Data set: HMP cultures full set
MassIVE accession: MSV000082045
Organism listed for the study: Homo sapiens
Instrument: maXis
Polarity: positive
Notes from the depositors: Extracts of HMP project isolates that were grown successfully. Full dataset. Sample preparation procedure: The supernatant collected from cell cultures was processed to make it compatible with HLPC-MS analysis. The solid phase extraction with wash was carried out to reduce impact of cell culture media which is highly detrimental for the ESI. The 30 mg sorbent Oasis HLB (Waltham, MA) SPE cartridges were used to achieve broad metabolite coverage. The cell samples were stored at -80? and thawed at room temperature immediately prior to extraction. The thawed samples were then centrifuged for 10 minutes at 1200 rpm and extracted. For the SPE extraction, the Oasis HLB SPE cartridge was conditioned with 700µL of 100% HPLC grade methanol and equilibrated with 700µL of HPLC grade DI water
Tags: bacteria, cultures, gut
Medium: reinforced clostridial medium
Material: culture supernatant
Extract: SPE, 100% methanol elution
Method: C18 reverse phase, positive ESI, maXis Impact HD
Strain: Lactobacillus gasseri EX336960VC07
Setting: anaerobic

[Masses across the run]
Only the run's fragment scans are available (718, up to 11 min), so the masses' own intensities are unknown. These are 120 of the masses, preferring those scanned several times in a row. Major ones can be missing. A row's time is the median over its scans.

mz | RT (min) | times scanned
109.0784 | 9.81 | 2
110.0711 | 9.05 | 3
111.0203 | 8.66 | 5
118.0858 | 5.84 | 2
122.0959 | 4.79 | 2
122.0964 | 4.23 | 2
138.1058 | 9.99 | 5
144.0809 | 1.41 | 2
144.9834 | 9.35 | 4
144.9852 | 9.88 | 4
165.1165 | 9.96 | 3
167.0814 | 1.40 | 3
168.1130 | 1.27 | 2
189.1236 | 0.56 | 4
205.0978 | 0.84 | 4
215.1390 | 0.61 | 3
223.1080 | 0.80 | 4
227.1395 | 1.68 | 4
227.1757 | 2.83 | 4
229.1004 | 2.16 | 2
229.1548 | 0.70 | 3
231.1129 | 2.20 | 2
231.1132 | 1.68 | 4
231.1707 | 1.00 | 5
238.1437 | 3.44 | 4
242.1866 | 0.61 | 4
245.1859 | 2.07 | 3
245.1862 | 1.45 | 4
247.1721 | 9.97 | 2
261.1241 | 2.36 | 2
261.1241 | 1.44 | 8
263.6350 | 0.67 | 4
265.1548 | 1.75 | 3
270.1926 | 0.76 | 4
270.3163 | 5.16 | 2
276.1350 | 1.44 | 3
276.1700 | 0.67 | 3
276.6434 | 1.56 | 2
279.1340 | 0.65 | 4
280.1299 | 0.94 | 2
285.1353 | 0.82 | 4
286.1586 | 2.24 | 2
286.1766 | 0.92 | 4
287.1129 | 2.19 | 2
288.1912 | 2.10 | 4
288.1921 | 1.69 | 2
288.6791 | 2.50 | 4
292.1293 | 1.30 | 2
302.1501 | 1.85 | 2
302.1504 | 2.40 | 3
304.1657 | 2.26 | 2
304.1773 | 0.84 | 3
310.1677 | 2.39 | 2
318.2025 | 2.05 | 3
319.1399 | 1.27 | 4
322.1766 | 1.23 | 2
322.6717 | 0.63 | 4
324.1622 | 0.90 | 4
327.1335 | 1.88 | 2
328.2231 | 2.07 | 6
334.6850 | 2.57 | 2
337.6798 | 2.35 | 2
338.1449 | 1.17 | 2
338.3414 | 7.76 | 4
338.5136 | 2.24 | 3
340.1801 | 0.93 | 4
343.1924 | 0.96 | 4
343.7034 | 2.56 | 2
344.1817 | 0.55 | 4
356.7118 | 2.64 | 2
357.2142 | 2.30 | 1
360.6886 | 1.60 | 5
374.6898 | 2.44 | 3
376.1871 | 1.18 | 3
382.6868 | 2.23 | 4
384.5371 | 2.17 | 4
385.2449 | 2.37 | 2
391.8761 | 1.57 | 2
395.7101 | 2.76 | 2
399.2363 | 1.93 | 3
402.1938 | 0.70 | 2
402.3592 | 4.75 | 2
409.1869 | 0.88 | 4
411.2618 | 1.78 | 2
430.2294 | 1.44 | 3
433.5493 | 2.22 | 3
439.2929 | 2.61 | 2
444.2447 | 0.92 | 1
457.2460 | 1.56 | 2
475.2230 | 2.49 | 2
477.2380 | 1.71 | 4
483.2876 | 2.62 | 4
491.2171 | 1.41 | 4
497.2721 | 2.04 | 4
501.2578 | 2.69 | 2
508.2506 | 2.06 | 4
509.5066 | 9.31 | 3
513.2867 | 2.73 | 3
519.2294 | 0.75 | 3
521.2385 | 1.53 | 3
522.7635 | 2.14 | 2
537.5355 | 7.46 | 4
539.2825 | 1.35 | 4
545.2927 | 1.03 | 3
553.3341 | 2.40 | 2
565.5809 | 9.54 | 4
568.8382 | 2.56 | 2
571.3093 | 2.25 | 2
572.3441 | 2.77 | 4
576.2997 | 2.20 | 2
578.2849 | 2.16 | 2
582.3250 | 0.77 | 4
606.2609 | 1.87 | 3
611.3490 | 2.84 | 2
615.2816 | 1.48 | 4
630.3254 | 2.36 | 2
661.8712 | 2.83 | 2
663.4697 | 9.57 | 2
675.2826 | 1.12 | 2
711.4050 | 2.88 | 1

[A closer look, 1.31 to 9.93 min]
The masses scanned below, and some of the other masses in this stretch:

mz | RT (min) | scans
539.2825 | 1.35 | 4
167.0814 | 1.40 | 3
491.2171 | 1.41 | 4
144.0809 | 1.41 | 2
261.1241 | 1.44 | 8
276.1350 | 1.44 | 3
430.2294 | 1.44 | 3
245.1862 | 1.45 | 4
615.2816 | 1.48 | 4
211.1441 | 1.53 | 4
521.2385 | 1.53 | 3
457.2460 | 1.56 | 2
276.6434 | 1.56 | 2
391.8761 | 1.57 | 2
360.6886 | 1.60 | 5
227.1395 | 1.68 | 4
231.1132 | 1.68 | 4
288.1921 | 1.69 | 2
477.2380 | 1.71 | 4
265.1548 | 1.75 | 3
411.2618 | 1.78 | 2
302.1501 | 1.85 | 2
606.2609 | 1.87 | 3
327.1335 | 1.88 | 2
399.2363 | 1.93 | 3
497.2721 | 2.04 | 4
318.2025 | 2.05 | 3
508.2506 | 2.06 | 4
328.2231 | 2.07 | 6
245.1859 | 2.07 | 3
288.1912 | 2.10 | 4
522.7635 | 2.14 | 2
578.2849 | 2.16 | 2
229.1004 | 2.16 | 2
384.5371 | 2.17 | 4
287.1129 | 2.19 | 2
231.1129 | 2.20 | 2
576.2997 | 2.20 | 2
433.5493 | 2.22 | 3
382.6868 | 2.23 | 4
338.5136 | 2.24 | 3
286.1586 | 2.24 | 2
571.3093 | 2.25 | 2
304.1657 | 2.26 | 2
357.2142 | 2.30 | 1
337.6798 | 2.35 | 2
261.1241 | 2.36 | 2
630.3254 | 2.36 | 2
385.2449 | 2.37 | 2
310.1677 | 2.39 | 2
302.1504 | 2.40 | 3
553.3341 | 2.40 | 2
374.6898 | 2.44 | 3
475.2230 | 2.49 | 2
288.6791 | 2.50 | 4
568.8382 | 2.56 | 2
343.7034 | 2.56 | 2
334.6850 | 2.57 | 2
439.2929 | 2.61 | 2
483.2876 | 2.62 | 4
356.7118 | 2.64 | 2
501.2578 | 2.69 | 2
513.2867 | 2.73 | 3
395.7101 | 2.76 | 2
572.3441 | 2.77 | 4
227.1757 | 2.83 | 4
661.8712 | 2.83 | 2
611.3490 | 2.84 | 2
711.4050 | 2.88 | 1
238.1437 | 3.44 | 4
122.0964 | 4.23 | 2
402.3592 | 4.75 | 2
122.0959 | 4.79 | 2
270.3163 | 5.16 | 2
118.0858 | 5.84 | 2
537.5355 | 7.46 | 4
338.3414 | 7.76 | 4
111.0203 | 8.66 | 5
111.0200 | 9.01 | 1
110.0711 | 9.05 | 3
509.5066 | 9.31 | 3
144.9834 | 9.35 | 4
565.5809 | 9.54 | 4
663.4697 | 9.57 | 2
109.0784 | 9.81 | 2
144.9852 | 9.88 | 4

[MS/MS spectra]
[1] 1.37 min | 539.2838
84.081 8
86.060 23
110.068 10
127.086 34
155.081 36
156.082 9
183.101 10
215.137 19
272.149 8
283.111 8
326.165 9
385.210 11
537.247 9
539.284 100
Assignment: Ion C24H39N6O8+, likely [M+H]+ of C24H38N6O8; structure open. Estimated probability 0.90. Class: Polypeptides. A better scan would help confirm this.
Candidates for C24H38N6O8 [M+H]+, with the chance of each:
  CC(C)C(NC(=O)C1CCCN1C(=O)CNC(=O)C1CC(O)CN1C(=O)C1CCCN1C(=O)CN)C(=O)O (in silico), p=16%
  other, p=84%
Peaks:
  84.081 C5H10N+
  86.060 C4H8NO+
  127.086 C6H11N2O+
  155.081 C7H11N2O2+
  183.101 C10H15O3+
  326.165 C10H24N5O7+
  539.284 C24H39N6O8+ precursor

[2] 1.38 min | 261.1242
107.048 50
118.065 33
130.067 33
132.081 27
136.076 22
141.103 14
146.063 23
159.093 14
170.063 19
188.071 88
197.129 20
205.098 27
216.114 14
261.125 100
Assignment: Neutral losses: C5H7NO3 to 132.081. Low-mass fragments fit 141.103 C7H13N2O+, 136.076 C8H10NO+, 132.081 C9H10N+, 118.065 C8H8N+. Possible markers: 136.076 (tyrosine immonium).

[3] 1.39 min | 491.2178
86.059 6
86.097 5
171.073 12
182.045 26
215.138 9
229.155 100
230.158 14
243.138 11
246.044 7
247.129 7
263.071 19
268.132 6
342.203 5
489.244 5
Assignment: Ion C20H35N4O8S+, likely [M+H]+ of C20H34N4O8S; structure open. Estimated probability 0.90. Class: Polypeptides.
Candidates for C20H34N4O8S [M+H]+, with the chance of each:
  CC(C)CC(NC(=O)C1CCCN1C(=O)C(CC(=O)O)NC(=O)C(N)CCS(C)=O)C(=O)O (in silico), p=6%
  CCC(C)C(NC(=O)C1CCCN1C(=O)C(CCS(C)=O)NC(=O)C(N)CC(=O)O)C(=O)O (in silico), p=5%
  other, p=89%
Peaks:
  86.097 C5H12N+
  182.045 C8H8NO4+
  215.138 C10H19N2O3+
  229.155 C11H21N2O3+
  243.138 C16H19O2+
  246.044 C9H12NO5S+
  247.129 C10H19N2O5+

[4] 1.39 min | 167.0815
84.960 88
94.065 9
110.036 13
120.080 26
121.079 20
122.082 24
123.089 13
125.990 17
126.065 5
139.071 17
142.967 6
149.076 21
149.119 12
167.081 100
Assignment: Best ion formula, uncertain: C8H11N2O2+. A better scan would help confirm this. Much of the strong signal is not assigned to this ion.

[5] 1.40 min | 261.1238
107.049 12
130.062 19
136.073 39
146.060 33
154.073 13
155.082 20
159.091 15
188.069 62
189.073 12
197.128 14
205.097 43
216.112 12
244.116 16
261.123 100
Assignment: The ion is C14H17N2O3+.

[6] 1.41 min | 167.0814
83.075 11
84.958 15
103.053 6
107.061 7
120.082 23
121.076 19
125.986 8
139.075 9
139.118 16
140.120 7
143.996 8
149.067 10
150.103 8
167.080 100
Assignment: The ion is C8H11N2O2+. A better scan would help confirm this.

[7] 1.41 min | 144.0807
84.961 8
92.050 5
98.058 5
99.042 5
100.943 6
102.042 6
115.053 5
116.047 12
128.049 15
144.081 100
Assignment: The ion is C10H10N+.

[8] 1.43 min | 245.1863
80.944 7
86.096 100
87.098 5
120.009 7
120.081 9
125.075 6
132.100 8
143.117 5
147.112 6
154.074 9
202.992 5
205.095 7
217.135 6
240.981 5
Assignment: Ion C12H25N2O3+, likely [M+H]+ of C12H24N2O3; structure open. Estimated probability 0.90. Class: Carboxylic acids and derivatives. A better scan would help confirm this.
Candidates for C12H24N2O3 [M+H]+, with the chance of each:
  Leucylleucine, CC(C)CC(N)C(=O)NC(CC(C)C)C(=O)O, p=9%
  H-Leu-Ile-OH, CCC(C)C(NC(=O)C(N)CC(C)C)C(=O)O, p=8%
  H-Ile-Leu-OH, CCC(C)C(N)C(=O)NC(CC(C)C)C(=O)O, p=4%
  other, p=79%
Peaks:
  86.096 C5H12N+
  132.100 C6H14NO2+
  143.117 C7H15N2O+
  147.112 C6H15N2O2+ (loss of C6H10O)

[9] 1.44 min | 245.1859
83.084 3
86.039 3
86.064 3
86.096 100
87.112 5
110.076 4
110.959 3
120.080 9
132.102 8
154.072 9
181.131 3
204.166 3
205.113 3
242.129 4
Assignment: Ion C12H25N2O3+, likely [M+H]+ of C12H24N2O3; structure open. Estimated probability 0.85. Class: Carboxylic acids and derivatives. A better scan would help confirm this.
Candidates for C12H24N2O3 [M+H]+, with the chance of each:
  Leucylleucine, CC(C)CC(N)C(=O)NC(CC(C)C)C(=O)O, p=23%
  H-Leu-Ile-OH, CCC(C)C(NC(=O)C(N)CC(C)C)C(=O)O, p=10%
  H-Ile-Leu-OH, CCC(C)C(N)C(=O)NC(CC(C)C)C(=O)O, p=4%
  other, p=63%
Peaks:
  86.096 C5H12N+
  132.102 C6H14NO2+

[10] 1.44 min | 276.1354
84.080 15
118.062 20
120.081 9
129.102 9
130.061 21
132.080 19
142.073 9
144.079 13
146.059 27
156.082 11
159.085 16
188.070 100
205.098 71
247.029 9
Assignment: Ion C14H18N3O3+, likely [M+H]+ of C14H17N3O3; structure open. Estimated probability 0.75.
Candidates for C14H17N3O3 [M+H]+, with the chance of each:
  Alanyl-tryptophan, CC(N)C(=O)NC(Cc1c[nH]c2ccccc12)C(=O)O, p=48%
  CC(N)C(=O)NC(Cc1cc2ccccc2[nH]1)C(=O)O, p=3%
  other, p=49%
Peaks:
  84.080 C5H10N+
  129.102 C6H13N2O+
  130.061 C4H8N3O2+
  132.080 C9H10N+
  144.079 C10H10N+
  146.059 C9H8NO+
  188.070 C11H10NO2+ (loss of C3H8N2O)
  205.098 C11H13N2O2+ (loss of C3H5NO)

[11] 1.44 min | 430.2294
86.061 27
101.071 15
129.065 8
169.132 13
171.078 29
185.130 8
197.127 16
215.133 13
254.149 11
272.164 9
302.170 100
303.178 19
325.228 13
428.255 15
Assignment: Ion C18H32N5O7+, likely [M+H]+ of C18H31N5O7; structure open. Estimated probability 0.93. Class: Carboxylic acids and derivatives. A better scan would help confirm this.
Candidates for C18H31N5O7 [M+H]+, with the chance of each:
  CC(C)CC(NC(=O)CN)C(=O)N1CC(O)CC1C(=O)NCC(=O)NC(C)C(=O)O (in silico), p=8%
  CCC(C)C(NC(=O)CN)C(=O)N1CC(O)CC1C(=O)NCC(=O)NC(C)C(=O)O (in silico), p=3%
  other, p=89%
Peaks:
  86.061 C4H8NO+
  101.071 C4H9N2O+
  129.065 C5H9N2O2+
  171.078 C10H9N3+•
  197.127 C10H17N2O2+
  254.149 C12H20N3O3+
  302.170 C13H24N3O5+

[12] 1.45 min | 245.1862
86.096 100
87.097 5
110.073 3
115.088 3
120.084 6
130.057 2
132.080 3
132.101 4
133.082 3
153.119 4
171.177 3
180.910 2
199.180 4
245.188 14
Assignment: Ion C12H25N2O3+, likely [M+H]+ of C12H24N2O3; structure open. Estimated probability 0.92. Class: Carboxylic acids and derivatives. A better scan would help confirm this.
Candidates for C12H24N2O3 [M+H]+, with the chance of each:
  Leucylleucine, CC(C)CC(N)C(=O)NC(CC(C)C)C(=O)O, p=20%
  H-Leu-Ile-OH, CCC(C)C(NC(=O)C(N)CC(C)C)C(=O)O, p=9%
  other, p=71%
Peaks:
  86.096 C5H12N+
  132.101 C6H14NO2+
  199.180 C11H23N2O+ (loss of CH2O2)
  245.188 C12H25N2O3+ precursor

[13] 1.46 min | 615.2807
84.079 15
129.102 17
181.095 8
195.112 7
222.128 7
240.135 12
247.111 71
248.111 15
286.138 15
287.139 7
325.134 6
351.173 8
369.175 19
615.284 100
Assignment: Ion C26H43N6O9S+, likely [M+H]+ of C26H42N6O9S; structure open. Estimated probability 0.89. Class: Polypeptides.
Candidates for C26H42N6O9S [M+H]+, with the chance of each:
  CSCCC(NC(=O)C1CCCN1C(=O)C(CCC(=O)O)NC(=O)C(CCCCN)NC(=O)C1CCC(=O)N1)C(=O)O (in silico), p=23%
  other, p=77%
Peaks:
  84.079 C5H10N+
  129.102 C6H13N2O+
  195.112 C10H15N2O2+
  222.128 C16H16N+
  615.284 C26H43N6O9S+ precursor

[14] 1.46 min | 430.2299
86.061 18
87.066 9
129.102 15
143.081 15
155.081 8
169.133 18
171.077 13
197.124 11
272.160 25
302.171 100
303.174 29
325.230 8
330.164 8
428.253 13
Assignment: Ion C18H32N5O7+, likely [M+H]+ of C18H31N5O7; structure open. Estimated probability 0.91. Class: Carboxylic acids and derivatives. A better scan would help confirm this.
Candidates for C18H31N5O7 [M+H]+, with the chance of each:
  CC(C)CC(NC(=O)CN)C(=O)N1CC(O)CC1C(=O)NCC(=O)NC(C)C(=O)O (in silico), p=8%
  CCC(C)C(NC(=O)CN)C(=O)N1CC(O)CC1C(=O)NCC(=O)NC(C)C(=O)O (in silico), p=3%
  other, p=89%
Peaks:
  129.102 C6H13N2O+
  143.081 C6H11N2O2+
  155.081 C7H11N2O2+
  169.133 C9H17N2O+
  171.077 C7H11N2O3+
  197.124 C5H17N4O4+
  272.160 C12H22N3O4+
  302.171 C13H24N3O5+
  330.164 C14H24N3O6+

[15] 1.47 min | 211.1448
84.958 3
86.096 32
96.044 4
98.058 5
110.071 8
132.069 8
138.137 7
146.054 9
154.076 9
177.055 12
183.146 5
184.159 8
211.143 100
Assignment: Best ion formula, uncertain: C11H19N2O2+.

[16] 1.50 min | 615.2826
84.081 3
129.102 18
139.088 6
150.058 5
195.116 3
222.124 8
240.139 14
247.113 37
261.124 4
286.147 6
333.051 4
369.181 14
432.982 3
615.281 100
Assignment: Ion C26H43N6O9S+, likely [M+H]+ of C26H42N6O9S; structure open. Estimated probability 0.89. Class: Polypeptides.
Candidates for C26H42N6O9S [M+H]+, with the chance of each:
  CSCCC(NC(=O)C1CCCN1C(=O)C(CCC(=O)O)NC(=O)C(CCCCN)NC(=O)C1CCC(=O)N1)C(=O)O (in silico), p=23%
  other, p=77%
Peaks:
  84.081 C5H10N+
  129.102 C6H13N2O+
  150.058 C5H12NO2S+
  240.139 C16H18NO+
  261.124 C14H17N2O3+
  615.281 C26H43N6O9S+ precursor

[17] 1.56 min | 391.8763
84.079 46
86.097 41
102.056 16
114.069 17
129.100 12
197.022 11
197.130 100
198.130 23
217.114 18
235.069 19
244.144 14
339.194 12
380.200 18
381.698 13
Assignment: Low-mass fragments fit 102.056 C4H8NO2+, 86.097 C5H12N+, 84.079 C5H10N+. Possible markers: 86.097 (leucine or isoleucine immonium), 84.079 (lysine or pipecolate immonium).

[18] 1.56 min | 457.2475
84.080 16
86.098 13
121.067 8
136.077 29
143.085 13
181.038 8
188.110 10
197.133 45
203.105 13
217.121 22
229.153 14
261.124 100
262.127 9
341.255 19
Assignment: Ion C24H33N4O5+, likely [M+H]+ of C24H32N4O5; structure open. Estimated probability 0.85. Class: Carboxylic acids and derivatives. A better scan would help confirm this.
Candidates for C24H32N4O5 [M+H]+, with the chance of each:
  Mabetailiamide, CC(C)C1NC(=O)C2CCCN2C(=O)C(Cc2ccc(O)cc2)NC(=O)C2CCCN2C1=O, p=44%
  other, p=56%
Peaks:
  84.080 C5H10N+
  143.085 C11H11+
  197.133 C15H17+
  229.153 C11H21N2O3+
  261.124 C14H17N2O3+
  341.255 C22H33N2O+

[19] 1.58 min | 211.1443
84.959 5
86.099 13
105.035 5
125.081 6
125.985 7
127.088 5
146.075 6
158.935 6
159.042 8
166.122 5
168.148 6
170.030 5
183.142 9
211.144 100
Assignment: Best ion formula, uncertain: C11H19N2O2+.

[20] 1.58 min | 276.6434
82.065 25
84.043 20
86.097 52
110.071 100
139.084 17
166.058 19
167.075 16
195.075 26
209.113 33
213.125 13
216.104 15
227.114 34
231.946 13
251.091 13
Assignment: No annotation.

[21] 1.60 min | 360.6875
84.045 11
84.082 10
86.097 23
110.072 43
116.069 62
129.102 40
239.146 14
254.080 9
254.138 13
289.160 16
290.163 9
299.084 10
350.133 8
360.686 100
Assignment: Low-mass fragments fit 116.069 C5H10NO2+, 86.097 C5H12N+, 84.045 C4H6NO+. Possible markers: 86.097 (leucine or isoleucine immonium), 84.045 (glutamate or glutamine fragment).

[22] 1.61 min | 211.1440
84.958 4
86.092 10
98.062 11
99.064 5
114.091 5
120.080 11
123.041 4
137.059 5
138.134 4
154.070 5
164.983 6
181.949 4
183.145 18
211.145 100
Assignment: Ion C11H19N2O2+, likely [M+H]+ of C11H18N2O2; structure open.

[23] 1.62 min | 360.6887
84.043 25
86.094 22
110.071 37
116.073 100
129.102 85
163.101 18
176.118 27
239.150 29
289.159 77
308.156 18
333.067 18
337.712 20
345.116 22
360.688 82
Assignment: No confident match or formula.

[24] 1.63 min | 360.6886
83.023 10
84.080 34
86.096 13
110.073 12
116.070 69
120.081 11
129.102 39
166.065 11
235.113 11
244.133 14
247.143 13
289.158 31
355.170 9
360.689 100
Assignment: Low-mass fragments fit 116.070 C5H10NO2+, 86.096 C5H12N+, 84.080 C5H10N+, 83.023 C3H3N2O+. Possible markers: 86.096 (leucine or isoleucine immonium), 84.080 (lysine or pipecolate immonium).

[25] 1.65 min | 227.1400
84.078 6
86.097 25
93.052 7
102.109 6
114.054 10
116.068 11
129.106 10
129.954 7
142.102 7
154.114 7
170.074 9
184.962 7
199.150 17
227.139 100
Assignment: The ion is C11H19N2O3+. A better scan would help confirm this.

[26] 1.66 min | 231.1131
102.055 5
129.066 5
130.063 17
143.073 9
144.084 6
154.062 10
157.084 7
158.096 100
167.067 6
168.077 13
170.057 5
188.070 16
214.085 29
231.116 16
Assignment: [M+H]+ of C13H14N2O2, probably Tetrahydroharman-3-carboxylic acid, CC1NC(C(=O)O)Cc2c1[nH]c1ccccc21. Estimated probability 0.77. Class: Harmala alkaloids. A better scan would help confirm this.
Candidates for C13H14N2O2 [M+H]+, with the chance of each:
  Tetrahydroharman-3-carboxylic acid, CC1NC(C(=O)O)Cc2c1[nH]c1ccccc21, p=77%
  other, p=23%
Peaks:
  102.055 C4H8NO2+
  129.066 C5H9N2O2+
  158.096 C11H12N+ (loss of C2H3NO2)
  188.070 C11H10NO2+ (loss of C2H5N)
  214.085 C13H12NO2+ (loss of NH3)

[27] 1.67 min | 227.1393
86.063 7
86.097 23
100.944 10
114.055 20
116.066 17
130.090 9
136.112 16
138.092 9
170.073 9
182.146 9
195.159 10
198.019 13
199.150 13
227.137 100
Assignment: Best ion formula, uncertain: C11H19N2O3+.

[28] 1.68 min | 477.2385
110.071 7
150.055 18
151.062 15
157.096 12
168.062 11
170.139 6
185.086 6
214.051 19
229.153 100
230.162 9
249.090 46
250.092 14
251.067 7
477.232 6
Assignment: Ion C20H37N4O7S+, likely [M+H]+ of C20H36N4O7S; structure open. Estimated probability 0.87. Class: Polypeptides.
Candidates for C20H36N4O7S [M+H]+, with the chance of each:
  CCC(C)C(NC(=O)C1CCCN1C(=O)C(CCS(C)=O)NC(=O)C(N)C(C)O)C(=O)O (in silico), p=8%
  CC(C)CC(NC(=O)C1CCCN1C(=O)C(CCS(C)=O)NC(=O)C(N)C(C)O)C(=O)O (in silico), p=3%
  other, p=89%
Peaks:
  110.071 C5H8N3+
  150.055 C8H8NO2+
  151.062 C6H7N4O+
  157.096 C7H13N2O2+
  214.051 C12H8NO3+
  229.153 C11H21N2O3+
  251.067 C11H11N2O5+
  477.232 C20H37N4O7S+ precursor

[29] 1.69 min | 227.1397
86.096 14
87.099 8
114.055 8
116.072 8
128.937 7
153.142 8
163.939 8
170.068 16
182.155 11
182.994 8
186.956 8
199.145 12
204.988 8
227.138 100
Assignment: The ion is C11H19N2O3+. A better scan would help confirm this.

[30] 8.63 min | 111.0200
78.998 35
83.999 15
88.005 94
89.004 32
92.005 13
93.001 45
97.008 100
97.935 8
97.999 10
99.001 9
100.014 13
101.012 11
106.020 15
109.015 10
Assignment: Best ion formula, uncertain: C2H8O3P+. A better scan would help confirm this. Much of the strong signal is not assigned to this ion.

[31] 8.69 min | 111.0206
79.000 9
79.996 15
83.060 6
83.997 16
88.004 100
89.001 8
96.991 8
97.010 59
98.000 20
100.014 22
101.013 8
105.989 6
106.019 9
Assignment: Best ion formula, uncertain: C2H8O3P+. A better scan would help confirm this. Much of the strong signal is not assigned to this ion.

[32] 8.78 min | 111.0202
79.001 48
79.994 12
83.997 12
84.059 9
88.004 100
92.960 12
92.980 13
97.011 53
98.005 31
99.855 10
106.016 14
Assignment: Best ion formula, uncertain: C2H8O3P+. A better scan would help confirm this. Much of the strong signal is not assigned to this ion.

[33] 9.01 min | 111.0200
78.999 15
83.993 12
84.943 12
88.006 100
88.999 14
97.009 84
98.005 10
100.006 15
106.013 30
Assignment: Best ion formula, uncertain: C2H8O3P+. A better scan would help confirm this. Much of the strong signal is not assigned to this ion.

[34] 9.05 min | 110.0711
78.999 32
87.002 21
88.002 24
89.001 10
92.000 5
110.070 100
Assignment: Ion C5H8N3+, likely [M+H]+ of C5H7N3; structure open.

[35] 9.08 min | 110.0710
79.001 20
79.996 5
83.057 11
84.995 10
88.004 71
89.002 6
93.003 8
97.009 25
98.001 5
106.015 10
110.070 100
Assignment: Ion C5H8N3+, likely [M+H]+ of C5H7N3; structure open.

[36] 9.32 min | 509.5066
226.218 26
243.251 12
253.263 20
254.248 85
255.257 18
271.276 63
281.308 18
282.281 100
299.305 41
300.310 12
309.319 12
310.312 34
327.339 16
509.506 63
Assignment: The ion is C32H65N2O2+. A better scan would help confirm this.

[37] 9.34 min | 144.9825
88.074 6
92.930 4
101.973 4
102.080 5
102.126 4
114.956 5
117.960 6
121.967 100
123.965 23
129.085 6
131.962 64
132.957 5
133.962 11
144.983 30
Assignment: Reads as inorganic or metal-containing ion. Estimated probability 0.80.

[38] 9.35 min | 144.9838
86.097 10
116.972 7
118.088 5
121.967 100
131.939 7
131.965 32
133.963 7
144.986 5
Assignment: Best ion formula, uncertain: C5H2N2NaS+. A better scan would help confirm this. Much of the strong signal is not assigned to this ion.

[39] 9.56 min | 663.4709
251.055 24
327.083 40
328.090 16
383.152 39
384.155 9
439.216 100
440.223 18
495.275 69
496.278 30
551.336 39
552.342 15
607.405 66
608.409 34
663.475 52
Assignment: Neutral losses: C4H8 to 607.405. Candidate ion formulas, none certain: C35H67O11+, score 0.09.

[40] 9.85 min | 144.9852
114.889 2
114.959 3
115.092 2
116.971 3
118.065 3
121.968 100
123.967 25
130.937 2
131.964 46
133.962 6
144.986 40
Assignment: Reads as inorganic or metal-containing ion. A better scan would help confirm this. Estimated probability 0.69.

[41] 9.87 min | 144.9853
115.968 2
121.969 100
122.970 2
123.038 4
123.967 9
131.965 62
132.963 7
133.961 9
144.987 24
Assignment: Reads as inorganic or metal-containing ion. A better scan would help confirm this. Estimated probability 0.72.

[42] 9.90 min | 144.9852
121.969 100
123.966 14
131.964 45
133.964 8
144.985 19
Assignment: Reads as inorganic or metal-containing ion. A better scan would help confirm this. Estimated probability 0.69.

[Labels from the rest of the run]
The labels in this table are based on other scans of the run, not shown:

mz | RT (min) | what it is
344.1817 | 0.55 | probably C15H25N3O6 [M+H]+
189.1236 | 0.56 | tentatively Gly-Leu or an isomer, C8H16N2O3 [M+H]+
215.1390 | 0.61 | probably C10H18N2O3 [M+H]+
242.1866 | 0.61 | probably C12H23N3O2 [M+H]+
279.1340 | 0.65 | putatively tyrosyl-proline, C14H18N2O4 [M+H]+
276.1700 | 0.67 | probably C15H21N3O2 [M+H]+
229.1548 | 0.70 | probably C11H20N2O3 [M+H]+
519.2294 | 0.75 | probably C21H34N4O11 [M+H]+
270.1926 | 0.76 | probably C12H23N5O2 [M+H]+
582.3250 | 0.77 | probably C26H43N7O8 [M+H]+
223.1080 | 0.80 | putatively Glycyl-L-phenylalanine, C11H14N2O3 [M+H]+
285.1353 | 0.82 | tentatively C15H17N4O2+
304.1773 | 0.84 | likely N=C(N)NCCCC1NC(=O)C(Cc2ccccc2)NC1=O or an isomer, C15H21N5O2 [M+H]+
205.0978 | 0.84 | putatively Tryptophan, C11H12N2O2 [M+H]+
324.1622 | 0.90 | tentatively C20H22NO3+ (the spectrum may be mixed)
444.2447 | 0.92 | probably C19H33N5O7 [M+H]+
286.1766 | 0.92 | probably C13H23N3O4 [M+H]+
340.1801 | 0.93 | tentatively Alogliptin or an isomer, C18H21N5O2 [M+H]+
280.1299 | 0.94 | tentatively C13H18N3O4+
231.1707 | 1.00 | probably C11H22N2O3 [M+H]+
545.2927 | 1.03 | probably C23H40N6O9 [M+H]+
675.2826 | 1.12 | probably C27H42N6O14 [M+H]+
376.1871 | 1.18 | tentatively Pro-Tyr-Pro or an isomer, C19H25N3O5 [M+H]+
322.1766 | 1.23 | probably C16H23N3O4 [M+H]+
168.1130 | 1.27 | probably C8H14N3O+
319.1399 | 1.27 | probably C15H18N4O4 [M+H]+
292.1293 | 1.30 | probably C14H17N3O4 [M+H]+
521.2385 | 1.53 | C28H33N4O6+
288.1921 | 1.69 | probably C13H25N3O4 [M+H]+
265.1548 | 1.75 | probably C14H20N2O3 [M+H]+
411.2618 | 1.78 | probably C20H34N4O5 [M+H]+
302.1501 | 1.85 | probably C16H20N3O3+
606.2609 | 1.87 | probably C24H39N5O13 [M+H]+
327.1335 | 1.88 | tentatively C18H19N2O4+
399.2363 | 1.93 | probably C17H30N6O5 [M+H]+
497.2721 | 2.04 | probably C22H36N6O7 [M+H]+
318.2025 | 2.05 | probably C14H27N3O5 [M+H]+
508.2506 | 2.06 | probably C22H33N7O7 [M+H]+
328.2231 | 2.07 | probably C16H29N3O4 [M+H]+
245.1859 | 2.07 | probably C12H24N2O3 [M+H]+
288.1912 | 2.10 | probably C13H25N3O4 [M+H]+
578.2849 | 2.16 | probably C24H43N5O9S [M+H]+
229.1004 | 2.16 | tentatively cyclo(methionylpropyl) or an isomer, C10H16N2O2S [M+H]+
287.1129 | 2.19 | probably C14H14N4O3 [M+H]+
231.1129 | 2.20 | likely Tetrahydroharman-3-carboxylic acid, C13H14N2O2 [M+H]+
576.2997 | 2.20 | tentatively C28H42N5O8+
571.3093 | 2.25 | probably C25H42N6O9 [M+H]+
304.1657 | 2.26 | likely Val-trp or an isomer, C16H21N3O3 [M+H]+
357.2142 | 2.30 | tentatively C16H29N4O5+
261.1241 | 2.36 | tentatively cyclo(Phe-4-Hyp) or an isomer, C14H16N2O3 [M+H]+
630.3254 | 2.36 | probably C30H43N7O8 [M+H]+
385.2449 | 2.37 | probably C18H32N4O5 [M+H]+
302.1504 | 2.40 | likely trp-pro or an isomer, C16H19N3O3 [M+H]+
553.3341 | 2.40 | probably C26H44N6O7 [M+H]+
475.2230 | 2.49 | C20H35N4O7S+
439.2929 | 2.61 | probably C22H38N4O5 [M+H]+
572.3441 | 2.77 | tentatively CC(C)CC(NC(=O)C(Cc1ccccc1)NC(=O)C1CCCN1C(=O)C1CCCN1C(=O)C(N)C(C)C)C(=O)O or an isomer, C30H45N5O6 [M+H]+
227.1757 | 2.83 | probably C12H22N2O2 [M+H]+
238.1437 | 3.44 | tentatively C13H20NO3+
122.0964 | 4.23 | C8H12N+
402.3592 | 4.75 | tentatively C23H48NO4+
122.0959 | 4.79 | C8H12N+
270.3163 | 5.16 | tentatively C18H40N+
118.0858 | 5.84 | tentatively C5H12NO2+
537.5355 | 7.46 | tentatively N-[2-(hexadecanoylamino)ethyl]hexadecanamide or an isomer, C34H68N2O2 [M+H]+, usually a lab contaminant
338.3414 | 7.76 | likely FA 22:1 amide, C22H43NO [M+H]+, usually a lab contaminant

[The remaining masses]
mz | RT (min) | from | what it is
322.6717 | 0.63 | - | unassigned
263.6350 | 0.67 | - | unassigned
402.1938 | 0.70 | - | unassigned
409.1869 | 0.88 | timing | probably [2M+H]+ of the molecule that gives 205.0978 (putatively Tryptophan)
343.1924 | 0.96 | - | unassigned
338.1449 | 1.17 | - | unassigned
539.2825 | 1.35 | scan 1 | probably C24H38N6O8 [M+H]+
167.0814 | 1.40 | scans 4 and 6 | tentatively C8H11N2O2+ (the spectrum may be mixed)
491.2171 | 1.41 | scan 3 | probably C20H34N4O8S [M+H]+
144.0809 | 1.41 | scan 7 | probably C10H10N+
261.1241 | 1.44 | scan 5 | probably C14H17N2O3+
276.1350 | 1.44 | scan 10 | probably C14H17N3O3 [M+H]+
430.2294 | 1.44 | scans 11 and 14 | probably C18H31N5O7 [M+H]+
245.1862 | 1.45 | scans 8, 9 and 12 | probably C12H24N2O3 [M+H]+
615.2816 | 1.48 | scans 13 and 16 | probably C26H42N6O9S [M+H]+
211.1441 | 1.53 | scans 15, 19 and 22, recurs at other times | probably C11H18N2O2 [M+H]+ (perhaps background, or a peak's tail)
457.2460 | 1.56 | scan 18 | probably C24H32N4O5 [M+H]+
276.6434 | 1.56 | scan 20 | unassigned
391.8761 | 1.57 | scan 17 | unassigned
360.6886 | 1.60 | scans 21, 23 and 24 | unassigned
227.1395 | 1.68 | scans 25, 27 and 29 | probably C11H19N2O3+
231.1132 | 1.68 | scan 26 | likely Tetrahydroharman-3-carboxylic acid, C13H14N2O2 [M+H]+
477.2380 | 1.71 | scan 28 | probably C20H36N4O7S [M+H]+
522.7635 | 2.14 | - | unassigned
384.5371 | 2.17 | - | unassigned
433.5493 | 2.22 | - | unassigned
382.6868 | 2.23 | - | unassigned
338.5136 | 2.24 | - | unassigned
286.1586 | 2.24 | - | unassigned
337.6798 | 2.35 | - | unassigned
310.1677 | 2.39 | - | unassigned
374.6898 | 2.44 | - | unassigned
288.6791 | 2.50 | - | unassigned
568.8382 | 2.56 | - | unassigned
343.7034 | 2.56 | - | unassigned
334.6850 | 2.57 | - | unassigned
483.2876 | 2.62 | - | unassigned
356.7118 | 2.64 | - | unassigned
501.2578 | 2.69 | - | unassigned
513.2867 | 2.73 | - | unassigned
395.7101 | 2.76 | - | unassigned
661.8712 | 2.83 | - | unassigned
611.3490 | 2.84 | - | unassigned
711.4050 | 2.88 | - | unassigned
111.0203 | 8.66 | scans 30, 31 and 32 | tentatively C2H8O3P+ (the spectrum may be mixed)
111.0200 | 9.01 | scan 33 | tentatively C2H8O3P+ (the spectrum may be mixed)
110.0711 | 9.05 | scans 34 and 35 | probably C5H7N3 [M+H]+
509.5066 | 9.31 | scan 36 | probably C32H65N2O2+
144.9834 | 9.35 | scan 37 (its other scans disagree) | probably an inorganic or metal-containing ion
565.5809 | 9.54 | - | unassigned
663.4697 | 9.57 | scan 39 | unassigned
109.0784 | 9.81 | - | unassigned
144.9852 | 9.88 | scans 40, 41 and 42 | probably an inorganic or metal-containing ion
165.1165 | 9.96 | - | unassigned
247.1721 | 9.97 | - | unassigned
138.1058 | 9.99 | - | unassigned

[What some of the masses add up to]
- At 0.84 min, 2 masses probably come from one molecule, putatively Tryptophan (C11H12N2O2): 205.0978 [M+H]+ and 409.1869 [2M+H]+.